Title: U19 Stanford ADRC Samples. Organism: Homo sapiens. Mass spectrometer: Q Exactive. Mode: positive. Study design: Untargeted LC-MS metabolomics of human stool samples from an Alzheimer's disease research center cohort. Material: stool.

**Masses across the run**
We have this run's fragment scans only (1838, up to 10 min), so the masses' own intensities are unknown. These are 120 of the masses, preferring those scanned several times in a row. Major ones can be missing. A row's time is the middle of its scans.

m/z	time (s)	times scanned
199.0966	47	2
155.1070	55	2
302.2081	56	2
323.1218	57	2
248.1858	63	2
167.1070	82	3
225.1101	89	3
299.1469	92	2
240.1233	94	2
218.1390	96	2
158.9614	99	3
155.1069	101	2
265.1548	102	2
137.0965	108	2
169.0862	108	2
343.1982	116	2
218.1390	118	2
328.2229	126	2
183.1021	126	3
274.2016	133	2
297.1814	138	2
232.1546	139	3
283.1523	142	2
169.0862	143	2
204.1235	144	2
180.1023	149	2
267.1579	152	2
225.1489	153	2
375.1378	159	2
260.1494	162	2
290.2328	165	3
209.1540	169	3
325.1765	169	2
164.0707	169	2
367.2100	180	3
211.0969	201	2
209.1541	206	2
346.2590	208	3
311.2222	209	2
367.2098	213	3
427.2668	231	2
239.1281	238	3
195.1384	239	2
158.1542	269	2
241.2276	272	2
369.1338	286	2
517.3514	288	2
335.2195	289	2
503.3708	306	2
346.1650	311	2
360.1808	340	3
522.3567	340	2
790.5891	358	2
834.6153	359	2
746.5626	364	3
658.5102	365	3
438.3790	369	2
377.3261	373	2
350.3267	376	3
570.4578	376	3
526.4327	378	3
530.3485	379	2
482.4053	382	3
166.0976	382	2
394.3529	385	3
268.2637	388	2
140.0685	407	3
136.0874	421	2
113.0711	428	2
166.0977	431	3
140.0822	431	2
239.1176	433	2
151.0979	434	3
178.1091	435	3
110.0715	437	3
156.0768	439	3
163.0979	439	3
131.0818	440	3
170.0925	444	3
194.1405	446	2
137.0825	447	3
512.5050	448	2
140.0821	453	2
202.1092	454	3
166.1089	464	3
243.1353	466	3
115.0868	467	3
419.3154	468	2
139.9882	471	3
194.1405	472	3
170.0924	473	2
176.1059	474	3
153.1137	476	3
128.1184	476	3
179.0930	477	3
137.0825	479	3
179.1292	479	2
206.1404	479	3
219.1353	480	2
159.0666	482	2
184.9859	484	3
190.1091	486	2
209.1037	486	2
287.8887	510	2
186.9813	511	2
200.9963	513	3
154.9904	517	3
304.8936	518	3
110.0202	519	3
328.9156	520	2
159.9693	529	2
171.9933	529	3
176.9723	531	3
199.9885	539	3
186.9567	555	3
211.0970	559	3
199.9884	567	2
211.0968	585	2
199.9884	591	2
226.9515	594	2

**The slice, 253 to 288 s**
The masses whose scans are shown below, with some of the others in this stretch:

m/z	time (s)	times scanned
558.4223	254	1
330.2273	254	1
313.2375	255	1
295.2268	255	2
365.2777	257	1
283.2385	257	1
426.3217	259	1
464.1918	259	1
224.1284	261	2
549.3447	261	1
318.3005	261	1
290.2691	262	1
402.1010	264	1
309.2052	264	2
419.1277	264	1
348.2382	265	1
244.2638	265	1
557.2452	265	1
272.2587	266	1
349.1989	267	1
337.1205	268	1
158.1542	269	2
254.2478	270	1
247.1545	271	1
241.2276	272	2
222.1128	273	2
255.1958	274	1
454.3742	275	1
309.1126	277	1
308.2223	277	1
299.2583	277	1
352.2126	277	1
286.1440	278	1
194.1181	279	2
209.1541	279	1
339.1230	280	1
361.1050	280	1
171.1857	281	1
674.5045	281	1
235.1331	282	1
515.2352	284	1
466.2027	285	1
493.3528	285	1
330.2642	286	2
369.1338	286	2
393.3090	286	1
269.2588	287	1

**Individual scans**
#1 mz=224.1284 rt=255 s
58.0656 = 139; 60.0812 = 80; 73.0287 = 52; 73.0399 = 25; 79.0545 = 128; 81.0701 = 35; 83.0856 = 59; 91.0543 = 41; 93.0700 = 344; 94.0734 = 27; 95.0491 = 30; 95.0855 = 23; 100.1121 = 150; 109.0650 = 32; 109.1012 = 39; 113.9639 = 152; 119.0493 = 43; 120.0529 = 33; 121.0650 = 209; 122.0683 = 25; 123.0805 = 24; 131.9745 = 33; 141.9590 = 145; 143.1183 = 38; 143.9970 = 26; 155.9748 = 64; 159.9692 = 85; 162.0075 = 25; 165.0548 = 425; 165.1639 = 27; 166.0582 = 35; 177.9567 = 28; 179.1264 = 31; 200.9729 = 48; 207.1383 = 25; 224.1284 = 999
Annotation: Ion formula C12H18NO3+; adduct and structure open.
Fragment ions: 224.1284 C12H18NO3+ precursor; 165.0548 C9H9O3+ (C3H9N lost); 123.0805 C8H11O+ (C4H7NO2 lost); 121.0650 C8H9O+ (C4H9NO2 lost); 119.0493 C8H7O+ (C4H11NO2 lost); 109.1012 C8H13+ (C4H5NO3 lost); 109.0650 C7H9O+ (C5H9NO2 lost); 100.1121 C6H14N+ (C6H4O3 lost); 95.0855 C7H11+ (C5H7NO3 lost); 95.0491 C6H7O+ (C6H11NO2 lost); 93.0700 C7H9+ (C5H9NO3 lost); 91.0543 C7H7+ (C5H11NO3 lost); 83.0856 C6H11+ (C6H7NO3 lost); 81.0701 C6H9+ (C6H9NO3 lost); 79.0545 C6H7+ (C6H11NO3 lost); 73.0287 C3H5O2+ (C9H13NO lost); 60.0812 C3H10N+ (C9H8O3 lost); 58.0656 C3H8N+ (C9H10O3 lost)

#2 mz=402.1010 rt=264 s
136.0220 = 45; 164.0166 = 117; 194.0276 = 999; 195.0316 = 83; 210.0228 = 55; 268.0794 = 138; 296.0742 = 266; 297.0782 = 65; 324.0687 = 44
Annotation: Ion C20H20NO6S+, likely [M+H]+ of C20H19NO6S; structure open.
Possible structures for C20H19NO6S [M+H]+ (probability): COc1ccc(C2Sc3ccccc3N(CC(=O)O)C(=O)C2OC(C)=O)cc1, p=0.39; something else, p=0.61
Fragment ions: 324.0687 C18H14NO3S+ (C2H6O3 lost); 296.0742 C17H14NO2S+ (C3H6O4 lost); 268.0794 C16H14NOS+ (C4H6O5 lost); 210.0228 C9H8NO3S+ (C11H12O3 lost); 194.0276 C9H8NO2S+; 164.0166 C8H6NOS+; 136.0220 C7H6NS+

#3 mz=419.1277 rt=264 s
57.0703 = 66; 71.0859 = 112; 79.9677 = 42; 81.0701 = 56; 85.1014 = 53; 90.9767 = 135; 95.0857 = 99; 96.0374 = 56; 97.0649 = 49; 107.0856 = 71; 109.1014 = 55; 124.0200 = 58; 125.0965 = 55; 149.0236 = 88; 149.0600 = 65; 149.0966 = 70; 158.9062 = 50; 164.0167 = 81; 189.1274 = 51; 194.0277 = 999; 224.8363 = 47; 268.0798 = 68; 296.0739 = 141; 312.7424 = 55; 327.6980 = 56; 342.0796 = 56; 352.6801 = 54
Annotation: Comes out with scan 2, and together they fit one molecule, C20H19NO6S, as [M+H]+ there and [M+NH4]+ here. The ion is then C20H23N2O6S+.
Fragment ions: 342.0796 C18H16NO4S+ (C2H7NO2 lost); 296.0739 C17H14NO2S+ (C3H9NO4 lost); 268.0798 C16H14NOS+ (C4H9NO5 lost); 194.0277 C9H8NO2S+; 189.1274 C13H17O+; 164.0167 C8H6NOS+; 149.0966 C10H13O+; 149.0600 C9H9O2+; 149.0236 C8H5O3+; 125.0965 C8H13O+; 109.1014 C8H13+; 107.0856 C8H11+; 97.0649 C6H9O+; 95.0857 C7H11+; 85.1014 C6H13+; 81.0701 C6H9+; 71.0859 C5H11+; 57.0703 C4H9+

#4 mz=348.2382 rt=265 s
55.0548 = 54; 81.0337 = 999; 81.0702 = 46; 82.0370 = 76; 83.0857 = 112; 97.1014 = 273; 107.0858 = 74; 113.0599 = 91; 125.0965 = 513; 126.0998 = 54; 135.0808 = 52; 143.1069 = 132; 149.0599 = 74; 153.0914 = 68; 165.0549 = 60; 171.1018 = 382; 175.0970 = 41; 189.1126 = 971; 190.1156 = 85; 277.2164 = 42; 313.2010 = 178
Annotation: Ion C17H34NO6+, likely [M+NH4]+ of C17H30O6; structure open. Class: Fatty Acyls.
Fragment ions: 313.2010 C17H29O5+ (H2O + NH3 lost); 189.1126 C9H17O4+ (C8H17NO2 lost); 175.0970 C8H15O4+ (C9H19NO2 lost); 171.1018 C9H15O3+ (C8H19NO3 lost); 165.0549 C9H9O3+; 153.0914 C9H13O2+; 149.0599 C9H9O2+; 143.1069 C8H15O2+; 135.0808 C9H11O+; 125.0965 C8H13O+; 113.0599 C6H9O2+; 107.0858 C8H11+; 97.1014 C7H13+; 83.0857 C6H11+; 81.0702 C6H9+; 81.0337 C5H5O+; 55.0548 C4H7+

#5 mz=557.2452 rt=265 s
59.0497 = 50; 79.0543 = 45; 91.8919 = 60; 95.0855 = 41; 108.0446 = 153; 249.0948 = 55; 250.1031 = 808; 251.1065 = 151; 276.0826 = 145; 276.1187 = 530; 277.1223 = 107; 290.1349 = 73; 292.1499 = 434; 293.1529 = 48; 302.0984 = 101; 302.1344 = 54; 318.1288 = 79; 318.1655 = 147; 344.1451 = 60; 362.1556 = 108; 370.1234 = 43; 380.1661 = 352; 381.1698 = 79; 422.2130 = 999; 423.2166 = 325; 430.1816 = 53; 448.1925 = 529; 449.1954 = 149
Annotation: Tentatively O-Hydroxyatorvastatin lactone, CC(C)c1c(C(=O)Nc2ccccc2O)c(-c2ccccc2)c(-c2ccc(F)cc2)n1CCC1CC(O)CC(=O)O1 or a related isomer (C33H33FN2O5, [M+H]+). Class: Pyrroles.
Possible structures for C33H33FN2O5 [M+H]+ (probability): O-Hydroxyatorvastatin lactone, CC(C)c1c(C(=O)Nc2ccccc2O)c(-c2ccccc2)c(-c2ccc(F)cc2)n1CCC1CC(O)CC(=O)O1, p=0.14; P-Hydroxyatorvastatin lactone, CC(C)c1c(C(=O)Nc2ccc(O)cc2)c(-c2ccccc2)c(-c2ccc(F)cc2)n1CCC1CC(O)CC(=O)O1, p=0.09; something else, p=0.77
Fragment ions: 370.1234 C24H17FNO2+ (C9H17NO3 lost); 318.1655 C22H21FN+; 302.1344 C21H17FN+; 302.0984 C20H13FNO+; 292.1499 C20H19FN+; 290.1349 C20H17FN+; 276.1187 C19H15FN+; 276.0826 C18H11FNO+; 250.1031 C17H13FN+; 108.0446 C6H6NO+; 95.0855 C7H11+; 79.0543 C6H7+; 59.0497 C3H7O+

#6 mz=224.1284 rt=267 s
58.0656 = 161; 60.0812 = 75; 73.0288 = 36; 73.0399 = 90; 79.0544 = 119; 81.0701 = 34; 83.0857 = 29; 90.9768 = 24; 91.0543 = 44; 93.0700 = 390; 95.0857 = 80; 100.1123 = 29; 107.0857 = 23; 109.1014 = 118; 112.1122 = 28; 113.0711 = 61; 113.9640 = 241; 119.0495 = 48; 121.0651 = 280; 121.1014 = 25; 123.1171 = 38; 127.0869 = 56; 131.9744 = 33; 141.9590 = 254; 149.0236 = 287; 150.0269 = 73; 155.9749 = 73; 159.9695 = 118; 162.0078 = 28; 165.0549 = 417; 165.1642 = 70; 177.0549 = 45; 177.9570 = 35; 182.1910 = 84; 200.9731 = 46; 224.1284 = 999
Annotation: Ion formula C12H18NO3+; adduct and structure open.
Fragment ions: 224.1284 C12H18NO3+ precursor; 165.0549 C9H9O3+ (C3H9N lost); 123.1171 C9H15+ (C3H3NO3 lost); 121.1014 C9H13+ (C3H5NO3 lost); 121.0651 C8H9O+ (C4H9NO2 lost); 119.0495 C8H7O+ (C4H11NO2 lost); 112.1122 C7H14N+ (C5H4O3 lost); 109.1014 C8H13+ (C4H5NO3 lost); 107.0857 C8H11+ (C4H7NO3 lost); 100.1123 C6H14N+ (C6H4O3 lost); 95.0857 C7H11+ (C5H7NO3 lost); 93.0700 C7H9+ (C5H9NO3 lost); 91.0543 C7H7+ (C5H11NO3 lost); 83.0857 C6H11+ (C6H7NO3 lost); 81.0701 C6H9+ (C6H9NO3 lost); 79.0544 C6H7+ (C6H11NO3 lost); 73.0288 C3H5O2+ (C9H13NO lost); 60.0812 C3H10N+ (C9H8O3 lost); 58.0656 C3H8N+ (C9H10O3 lost)

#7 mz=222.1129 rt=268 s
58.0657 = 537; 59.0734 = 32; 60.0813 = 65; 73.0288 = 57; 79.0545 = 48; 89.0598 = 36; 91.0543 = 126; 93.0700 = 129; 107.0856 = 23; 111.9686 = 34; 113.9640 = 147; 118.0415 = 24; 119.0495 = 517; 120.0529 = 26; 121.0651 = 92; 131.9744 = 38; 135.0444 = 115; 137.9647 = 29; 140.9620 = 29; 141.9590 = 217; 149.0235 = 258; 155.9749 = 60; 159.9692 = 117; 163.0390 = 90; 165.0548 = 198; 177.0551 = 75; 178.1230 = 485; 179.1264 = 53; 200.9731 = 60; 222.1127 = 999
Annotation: Ion formula C12H16NO3+; adduct and structure open.
Possible structures for C12H16NO3 [M]+ (probability): C[N+](C)(C)CC(=O)c1ccc(C(=O)O)cc1 (in silico), p=0.10; [2-(1,3-benzodioxol-5-yl)-2-oxoethyl]-trimethylazanium, C[N+](C)(C)CC(=O)c1ccc2c(c1)OCO2, p=0.03; something else, p=0.87
Fragment ions: 222.1127 C12H16NO3+ precursor; 178.1230 C11H16NO+ (CO2 lost); 177.0551 C10H9O3+ (C2H7N lost); 165.0548 C9H9O3+ (C3H7N lost); 163.0390 C9H7O3+ (C3H9N lost); 149.0235 C8H5O3+ (C4H11N lost); 135.0444 C8H7O2+ (C4H9NO lost); 121.0651 C8H9O+ (C4H7NO2 lost); 119.0495 C8H7O+ (C4H9NO2 lost); 107.0856 C8H11+ (C4H5NO3 lost); 93.0700 C7H9+ (C5H7NO3 lost); 91.0543 C7H7+ (C5H9NO3 lost); 79.0545 C6H7+ (C6H9NO3 lost); 73.0288 C3H5O2+ (C9H11NO lost); 60.0813 C3H10N+ (C9H6O3 lost); 58.0657 C3H8N+ (C9H8O3 lost)

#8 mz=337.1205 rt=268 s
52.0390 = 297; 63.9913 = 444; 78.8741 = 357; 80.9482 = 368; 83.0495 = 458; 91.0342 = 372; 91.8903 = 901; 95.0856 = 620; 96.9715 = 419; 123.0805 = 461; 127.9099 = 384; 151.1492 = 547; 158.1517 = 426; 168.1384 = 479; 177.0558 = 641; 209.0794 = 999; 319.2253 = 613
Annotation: Ion formula C19H22KO3+; adduct and structure open. Another ion of the same compound would help confirm this.

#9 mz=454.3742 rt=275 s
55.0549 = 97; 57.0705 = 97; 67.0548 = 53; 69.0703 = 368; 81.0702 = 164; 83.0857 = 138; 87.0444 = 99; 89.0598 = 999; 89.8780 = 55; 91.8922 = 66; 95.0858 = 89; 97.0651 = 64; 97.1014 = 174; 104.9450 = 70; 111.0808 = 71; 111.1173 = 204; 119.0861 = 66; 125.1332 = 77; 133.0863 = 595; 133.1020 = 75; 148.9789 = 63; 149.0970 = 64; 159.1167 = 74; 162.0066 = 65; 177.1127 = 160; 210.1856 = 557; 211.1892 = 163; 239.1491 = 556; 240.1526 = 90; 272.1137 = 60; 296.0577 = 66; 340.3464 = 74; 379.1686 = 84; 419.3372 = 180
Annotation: Tentative composition C23H52NO7+. This scan alone may not settle the call.
Fragment ions: 419.3372 C23H47O6+ (H2O + NH3 lost); 239.1491 C10H23O6+; 210.1856 C13H24NO+; 177.1127 C8H17O4+; 159.1167 C12H15+; 149.0970 C10H13O+; 133.1020 C10H13+; 133.0863 C6H13O3+; 125.1332 C9H17+; 119.0861 C9H11+; 111.1173 C8H15+; 111.0808 C7H11O+; 97.1014 C7H13+; 97.0651 C6H9O+; 95.0858 C7H11+; 89.0598 C4H9O2+; 87.0444 C4H7O2+; 83.0857 C6H11+; 81.0702 C6H9+; 69.0703 C5H9+; 67.0548 C5H7+; 57.0705 C4H9+; 55.0549 C4H7+

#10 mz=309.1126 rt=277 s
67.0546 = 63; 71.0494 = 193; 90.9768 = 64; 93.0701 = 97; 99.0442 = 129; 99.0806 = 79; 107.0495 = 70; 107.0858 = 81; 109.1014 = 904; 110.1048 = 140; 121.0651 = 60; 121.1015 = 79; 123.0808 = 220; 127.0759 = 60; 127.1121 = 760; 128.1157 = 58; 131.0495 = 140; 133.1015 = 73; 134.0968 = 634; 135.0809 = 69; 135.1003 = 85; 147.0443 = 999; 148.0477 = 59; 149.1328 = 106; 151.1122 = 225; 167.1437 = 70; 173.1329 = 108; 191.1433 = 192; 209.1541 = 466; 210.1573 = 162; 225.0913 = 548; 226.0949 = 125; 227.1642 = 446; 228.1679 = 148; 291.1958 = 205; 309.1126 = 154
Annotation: Tentatively Bisdemethoxycurcumin, O=C(C=Cc1ccc(O)cc1)CC(=O)C=Cc1ccc(O)cc1 or a related isomer (C19H16O4, [M+H]+).

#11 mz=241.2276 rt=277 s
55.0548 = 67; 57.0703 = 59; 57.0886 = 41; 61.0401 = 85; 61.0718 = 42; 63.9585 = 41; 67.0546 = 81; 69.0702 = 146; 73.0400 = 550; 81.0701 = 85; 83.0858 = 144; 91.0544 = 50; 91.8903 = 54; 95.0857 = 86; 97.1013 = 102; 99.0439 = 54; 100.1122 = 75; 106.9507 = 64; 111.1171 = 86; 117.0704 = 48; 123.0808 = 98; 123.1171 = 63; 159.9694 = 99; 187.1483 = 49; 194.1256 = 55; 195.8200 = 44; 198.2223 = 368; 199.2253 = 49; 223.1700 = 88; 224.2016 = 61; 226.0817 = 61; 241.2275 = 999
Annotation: Ion C14H29N2O+, likely [M+H]+ of C14H28N2O; structure open.
Possible structures for C14H28N2O [M+H]+ (probability): 5,5-dipentyl-1,3-diazinan-2-one, CCCCCC1(CCCCC)CNC(=O)NC1, p=0.08; 4-undecylimidazolidin-2-one, CCCCCCCCCCCC1CNC(=O)N1, p=0.08; something else, p=0.84
Fragment ions: 241.2275 C14H29N2O+ precursor; 224.2016 C14H26NO+ (NH3 lost); 198.2223 C13H28N+ (HNCO lost); 123.1171 C9H15+ (C5H14N2O lost); 123.0808 C8H11O+; 117.0704 C9H9+; 111.1171 C8H15+ (C6H14N2O lost); 100.1122 C6H14N+ (C8H15NO lost); 97.1013 C7H13+ (C7H16N2O lost); 95.0857 C7H11+ (C7H18N2O lost); 91.0544 C7H7+; 83.0858 C6H11+ (C8H18N2O lost); 81.0701 C6H9+ (C8H20N2O lost); 73.0400 C2H5N2O+ (C12H24 lost); 69.0702 C5H9+ (C9H20N2O lost); 67.0546 C5H7+ (C9H22N2O lost); 57.0703 C4H9+ (C10H20N2O lost); 55.0548 C4H7+ (C10H22N2O lost)

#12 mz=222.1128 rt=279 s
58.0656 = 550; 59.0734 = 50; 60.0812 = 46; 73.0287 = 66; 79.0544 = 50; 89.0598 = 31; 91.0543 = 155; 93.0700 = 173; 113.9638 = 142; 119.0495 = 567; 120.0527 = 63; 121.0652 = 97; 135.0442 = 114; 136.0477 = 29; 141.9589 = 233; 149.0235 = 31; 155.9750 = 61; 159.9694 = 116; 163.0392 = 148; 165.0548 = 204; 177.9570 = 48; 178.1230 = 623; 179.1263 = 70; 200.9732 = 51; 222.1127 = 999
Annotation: Ion formula C12H16NO3+; adduct and structure open.
Fragment ions: 222.1127 C12H16NO3+ precursor; 178.1230 C11H16NO+ (CO2 lost); 165.0548 C9H9O3+ (C3H7N lost); 163.0392 C9H7O3+ (C3H9N lost); 149.0235 C8H5O3+ (C4H11N lost); 135.0442 C8H7O2+ (C4H9NO lost); 121.0652 C8H9O+ (C4H7NO2 lost); 119.0495 C8H7O+ (C4H9NO2 lost); 93.0700 C7H9+ (C5H7NO3 lost); 91.0543 C7H7+ (C5H9NO3 lost); 79.0544 C6H7+ (C6H9NO3 lost); 73.0287 C3H5O2+ (C9H11NO lost); 60.0812 C3H10N+ (C9H6O3 lost); 58.0656 C3H8N+ (C9H8O3 lost)

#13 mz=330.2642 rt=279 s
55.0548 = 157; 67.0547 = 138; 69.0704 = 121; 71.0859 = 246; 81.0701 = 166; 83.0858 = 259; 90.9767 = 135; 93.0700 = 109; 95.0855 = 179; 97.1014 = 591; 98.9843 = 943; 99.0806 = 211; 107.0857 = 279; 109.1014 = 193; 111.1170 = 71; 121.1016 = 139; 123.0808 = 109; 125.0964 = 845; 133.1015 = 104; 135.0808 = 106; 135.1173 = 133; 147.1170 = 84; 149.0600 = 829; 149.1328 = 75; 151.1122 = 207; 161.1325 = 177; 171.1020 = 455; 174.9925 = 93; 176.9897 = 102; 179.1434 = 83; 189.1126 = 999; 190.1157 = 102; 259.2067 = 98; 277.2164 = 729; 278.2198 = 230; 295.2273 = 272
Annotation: Ion C18H36NO4+, likely [M+NH4]+ of C18H32O4; structure open. Class: Fatty Acyls.
Fragment ions: 295.2273 C18H31O3+ (H2O + NH3 lost); 277.2164 C18H29O2+ (2 H2O + NH3 lost); 259.2067 C18H27O+; 189.1126 C9H17O4+ (C9H19N lost); 179.1434 C12H19O+; 171.1020 C9H15O3+ (C9H21NO lost); 161.1325 C12H17+; 151.1122 C10H15O+; 149.1328 C11H17+; 149.0600 C9H9O2+; 147.1170 C11H15+; 135.1173 C10H15+; 135.0808 C9H11O+; 133.1015 C10H13+; 125.0964 C8H13O+; 123.0808 C8H11O+; 121.1016 C9H13+; 111.1170 C8H15+; 109.1014 C8H13+; 107.0857 C8H11+; 99.0806 C6H11O+; 97.1014 C7H13+; 95.0855 C7H11+; 93.0700 C7H9+; 83.0858 C6H11+; 81.0701 C6H9+; 71.0859 C5H11+; 69.0704 C5H9+; 67.0547 C5H7+; 55.0548 C4H7+

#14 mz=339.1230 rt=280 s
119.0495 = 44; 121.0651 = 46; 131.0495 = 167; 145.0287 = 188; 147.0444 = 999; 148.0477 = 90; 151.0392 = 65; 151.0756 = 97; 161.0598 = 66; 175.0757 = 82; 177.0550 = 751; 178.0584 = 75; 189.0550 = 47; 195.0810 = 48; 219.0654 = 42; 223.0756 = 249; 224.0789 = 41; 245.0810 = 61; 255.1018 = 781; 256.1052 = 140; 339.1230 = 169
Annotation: [M+H]+, C20H18O5, Oc1ccc(C=CC(=O)CC(=O)C=Cc2ccc(O)cc2)cc1OC, Demethoxycurcumin [level 2]. Compound class: Phenylpropanoids and polyketides > Diarylheptanoids.
Fragment ions: 339.1230 C20H19O5+ precursor; 255.1018 C16H15O3+ (C4H4O2 lost); 245.0810 C14H13O4+ (C6H6O lost); 223.0756 C15H11O2+ (C5H8O3 lost); 219.0654 C12H11O4+ (C8H8O lost); 195.0810 C14H11O+ (C6H8O4 lost); 189.0550 C11H9O3+ (C9H10O2 lost); 177.0550 C10H9O3+ feruloyl acylium; 175.0757 C11H11O2+ (C9H8O3 lost); 161.0598 C10H9O2+ (C10H10O3 lost); 151.0756 C9H11O2+ (C11H8O3 lost); 151.0392 C8H7O3+ (C12H12O2 lost); 147.0444 C9H7O2+ coumaroyl acylium; 145.0287 C9H5O2+ (C11H14O3 lost); 131.0495 C9H7O+; 121.0651 C8H9O+; 119.0495 C8H7O+

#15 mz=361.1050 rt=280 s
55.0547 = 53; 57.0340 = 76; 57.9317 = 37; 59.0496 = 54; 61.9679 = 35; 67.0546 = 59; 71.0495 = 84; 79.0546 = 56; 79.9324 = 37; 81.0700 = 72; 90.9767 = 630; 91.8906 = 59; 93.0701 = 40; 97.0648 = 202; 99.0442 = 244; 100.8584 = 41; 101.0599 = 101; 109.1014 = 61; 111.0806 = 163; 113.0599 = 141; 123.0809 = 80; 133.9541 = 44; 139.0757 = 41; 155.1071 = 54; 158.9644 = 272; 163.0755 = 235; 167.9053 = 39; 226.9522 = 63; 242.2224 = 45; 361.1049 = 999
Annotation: Appears at about the same time as scan 14, and together they fit one molecule, C20H18O5, as [M+H]+ there and [M+Na]+ here. The ion is then C20H18NaO5+.
Fragment ions: 361.1049 C20H18NaO5+ precursor; 163.0755 C10H11O2+ (C10H7NaO3 lost); 139.0757 C8H11O2+; 123.0809 C8H11O+; 113.0599 C6H9O2+; 111.0806 C7H11O+; 109.1014 C8H13+; 101.0599 C5H9O2+; 99.0442 C5H7O2+; 97.0648 C6H9O+; 93.0701 C7H9+; 81.0700 C6H9+; 79.0546 C6H7+; 71.0495 C4H7O+; 67.0546 C5H7+; 59.0496 C3H7O+; 57.0340 C3H5O+; 55.0547 C4H7+

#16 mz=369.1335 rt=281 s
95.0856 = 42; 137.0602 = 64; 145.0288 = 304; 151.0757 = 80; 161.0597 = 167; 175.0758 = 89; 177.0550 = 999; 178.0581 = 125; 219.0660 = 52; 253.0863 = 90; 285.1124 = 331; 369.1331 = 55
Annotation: C21H20O6, seen as [M+H]+. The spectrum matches curcumin, COc1cc(C=CC(=O)CC(=O)C=Cc2ccc(O)c(OC)c2)ccc1O (MSI level 2). The spectrum does not separate it from COc1cc(C=CC(=O)C=C(O)C=Cc2ccc(O)c(OC)c2)ccc1O. Compound class: Diarylheptanoids.
Fragment ions: 369.1331 C21H21O6+ precursor; 285.1124 C17H17O4+ (C4H4O2 lost); 253.0863 C16H13O3+ (C5H8O3 lost); 219.0660 C12H11O4+ (C9H10O2 lost); 177.0550 C10H9O3+ (C11H12O3 lost); 175.0758 C11H11O2+ (C10H10O4 lost); 161.0597 C10H9O2+; 151.0757 C9H11O2+; 145.0288 C9H5O2+; 137.0602 C8H9O2+; 95.0856 C7H11+

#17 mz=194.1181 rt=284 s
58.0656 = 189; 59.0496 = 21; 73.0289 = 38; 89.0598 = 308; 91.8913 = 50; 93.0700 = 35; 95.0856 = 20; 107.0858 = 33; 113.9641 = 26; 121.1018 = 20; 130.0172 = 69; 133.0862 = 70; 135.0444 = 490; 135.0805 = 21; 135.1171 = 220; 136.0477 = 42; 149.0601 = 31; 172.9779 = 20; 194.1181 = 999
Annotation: Ion formula C11H16NO2+; adduct and structure open.
Possible structures (probability): (3-carboxyphenyl)methyl-trimethylazanium, C[N+](C)(C)Cc1cccc(C(=O)O)c1 as [M]+, p=0.22; (4-carboxyphenyl)methyl-trimethylazanium, C[N+](C)(C)Cc1ccc(C(=O)O)cc1 as [M]+, p=0.17; 1,3-Benzodioxolylbutanamine, CCC(N)Cc1ccc2c(c1)OCO2 as [M+H]+, p=0.11; C[N+](C)(C)CC(=O)c1ccc(O)cc1 as [M]+ (in silico), p=0.03; something else, p=0.47
Fragment ions: 194.1181 C11H16NO2+ precursor; 149.0601 C9H9O2+ (C2H7N lost); 135.1171 C10H15+ (CHNO2 lost); 135.0805 C9H11O+ (C2H5NO lost); 135.0444 C8H7O2+ (C3H9N lost); 121.1018 C9H13+ (C2H3NO2 lost); 107.0858 C8H11+ (C3H5NO2 lost); 95.0856 C7H11+ (C4H5NO2 lost); 93.0700 C7H9+ (C4H7NO2 lost); 73.0289 C3H5O2+ (C8H11N lost); 59.0496 C3H7O+ (C8H9NO lost); 58.0656 C3H8N+ (C8H8O2 lost)

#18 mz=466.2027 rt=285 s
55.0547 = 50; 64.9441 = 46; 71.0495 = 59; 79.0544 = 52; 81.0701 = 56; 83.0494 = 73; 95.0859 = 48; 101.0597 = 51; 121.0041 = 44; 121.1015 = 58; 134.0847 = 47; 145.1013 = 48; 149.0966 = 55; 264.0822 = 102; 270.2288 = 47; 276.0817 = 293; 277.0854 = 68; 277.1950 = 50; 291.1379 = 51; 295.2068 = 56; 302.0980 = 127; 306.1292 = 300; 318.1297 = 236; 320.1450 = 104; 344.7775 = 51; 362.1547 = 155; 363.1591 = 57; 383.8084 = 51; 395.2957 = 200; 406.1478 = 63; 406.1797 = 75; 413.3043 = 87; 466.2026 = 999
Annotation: Ion C27H29FNO5+, likely [M+H]+ of C27H28FNO5; structure open.
Possible structures (probability): CC(C)c1c2c(c(-c3ccc(F)cc3)n1CCC(O)CC(O)CC(=O)O)-c1ccccc1C2=O as [M+H]+ (in silico), p=0.08; CC(C)c1c(C(=O)O)c(-c2ccccc2)c(-c2ccc(F)cc2)n1CCC(O)CC(O)CC(=O)O as [M+H-H2O]+, p=0.07; CC(C)c1c(C(=O)O)c(-c2ccccc2)c(-c2ccc(F)cc2)n1CCC1CC(O)CC(=O)O1 as [M+H]+, p=0.03; something else, p=0.82
Fragment ions: 466.2026 C27H29FNO5+ precursor; 406.1797 C25H26O5+•; 320.1450 C21H19FNO+ (C6H10O4 lost); 318.1297 C21H17FNO+ (C6H12O4 lost); 306.1292 C20H17FNO+ (C7H12O4 lost); 302.0980 C20H13FNO+ (C7H16O4 lost); 295.2068 C21H27O+ (C6H2FNO4 lost); 291.1379 C20H19O2+ (C7H10FNO3 lost); 277.1950 C21H25+ (C6H4FNO5 lost); 276.0817 C18H11FNO+ (C9H18O4 lost); 264.0822 C17H11FNO+; 145.1013 C11H13+; 121.1015 C9H13+; 101.0597 C5H9O2+; 95.0859 C7H11+; 83.0494 C5H7O+; 81.0701 C6H9+; 79.0544 C6H7+; 71.0495 C4H7O+; 55.0547 C4H7+

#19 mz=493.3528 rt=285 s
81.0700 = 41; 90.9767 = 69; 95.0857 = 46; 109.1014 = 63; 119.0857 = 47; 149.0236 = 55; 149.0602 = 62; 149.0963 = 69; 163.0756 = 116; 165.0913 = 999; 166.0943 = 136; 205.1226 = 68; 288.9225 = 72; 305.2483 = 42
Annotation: Tentative composition C29H49O6+.
Fragment ions: 305.2483 C20H33O2+ (C9H16O4 lost); 205.1226 C13H17O2+; 165.0913 C10H13O2+; 163.0756 C10H11O2+; 149.0963 C10H13O+; 149.0602 C9H9O2+; 149.0236 C8H5O3+; 119.0857 C9H11+; 109.1014 C8H13+; 95.0857 C7H11+; 81.0700 C6H9+

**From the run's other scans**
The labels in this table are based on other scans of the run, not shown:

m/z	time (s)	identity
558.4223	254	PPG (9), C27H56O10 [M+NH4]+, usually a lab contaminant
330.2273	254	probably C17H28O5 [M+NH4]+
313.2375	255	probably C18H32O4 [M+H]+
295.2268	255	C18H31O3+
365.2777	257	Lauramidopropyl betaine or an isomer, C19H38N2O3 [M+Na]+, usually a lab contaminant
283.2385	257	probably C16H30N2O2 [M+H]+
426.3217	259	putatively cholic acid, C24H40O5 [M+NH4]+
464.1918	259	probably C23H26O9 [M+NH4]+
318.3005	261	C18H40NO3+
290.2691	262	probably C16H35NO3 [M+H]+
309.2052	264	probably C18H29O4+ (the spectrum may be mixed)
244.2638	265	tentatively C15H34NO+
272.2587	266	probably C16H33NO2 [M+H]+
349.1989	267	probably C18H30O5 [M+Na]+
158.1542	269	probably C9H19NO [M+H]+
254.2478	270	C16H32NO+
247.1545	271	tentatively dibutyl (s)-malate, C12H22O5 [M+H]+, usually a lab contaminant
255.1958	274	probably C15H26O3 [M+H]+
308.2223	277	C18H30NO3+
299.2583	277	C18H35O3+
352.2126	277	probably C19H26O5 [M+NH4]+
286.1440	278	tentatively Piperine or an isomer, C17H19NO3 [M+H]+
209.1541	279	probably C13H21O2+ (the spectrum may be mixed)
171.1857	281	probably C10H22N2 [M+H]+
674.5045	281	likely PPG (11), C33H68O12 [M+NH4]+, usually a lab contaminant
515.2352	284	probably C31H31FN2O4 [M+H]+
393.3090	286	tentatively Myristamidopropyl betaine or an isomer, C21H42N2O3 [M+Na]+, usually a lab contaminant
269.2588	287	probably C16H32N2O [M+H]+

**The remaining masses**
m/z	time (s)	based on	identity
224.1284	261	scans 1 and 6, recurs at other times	C12H18NO3+ (perhaps background, or a peak's tail)
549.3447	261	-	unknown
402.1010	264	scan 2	probably C20H19NO6S [M+H]+
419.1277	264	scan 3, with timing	probably [M+NH4]+ of the molecule that gives 402.1010 (C20H19NO6S)
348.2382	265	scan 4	probably C17H30O6 [M+NH4]+
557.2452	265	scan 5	tentatively O-Hydroxyatorvastatin lactone or an isomer, C33H33FN2O5 [M+H]+
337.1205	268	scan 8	probably C19H22KO3+
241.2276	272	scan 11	probably C14H28N2O [M+H]+
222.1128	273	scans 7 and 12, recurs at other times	C12H16NO3+ (perhaps background, or a peak's tail)
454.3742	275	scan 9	tentatively C23H52NO7+
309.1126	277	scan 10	tentatively Bisdemethoxycurcumin or an isomer, C19H16O4 [M+H]+
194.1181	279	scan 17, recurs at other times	C11H16NO2+ (perhaps background, or a peak's tail)
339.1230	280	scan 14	putatively Demethoxycurcumin, C20H18O5 [M+H]+
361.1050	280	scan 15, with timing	probably [M+Na]+ of the molecule that gives 339.1230 (putatively Demethoxycurcumin)
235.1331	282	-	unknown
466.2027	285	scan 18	probably C27H28FNO5 [M+H]+
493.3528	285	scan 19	tentatively C29H49O6+
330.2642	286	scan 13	probably C18H32O4 [M+NH4]+
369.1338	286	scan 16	putatively curcumin or an isomer, C21H20O6 [M+H]+

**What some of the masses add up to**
- At 264 s, 2 masses probably come from one molecule, C20H19NO6S: 402.1010 [M+H]+ and 419.1277 [M+NH4]+.
- At 280 s, 2 masses probably come from one molecule, putatively Demethoxycurcumin (C20H18O5): 339.1230 [M+H]+ and 361.1050 [M+Na]+.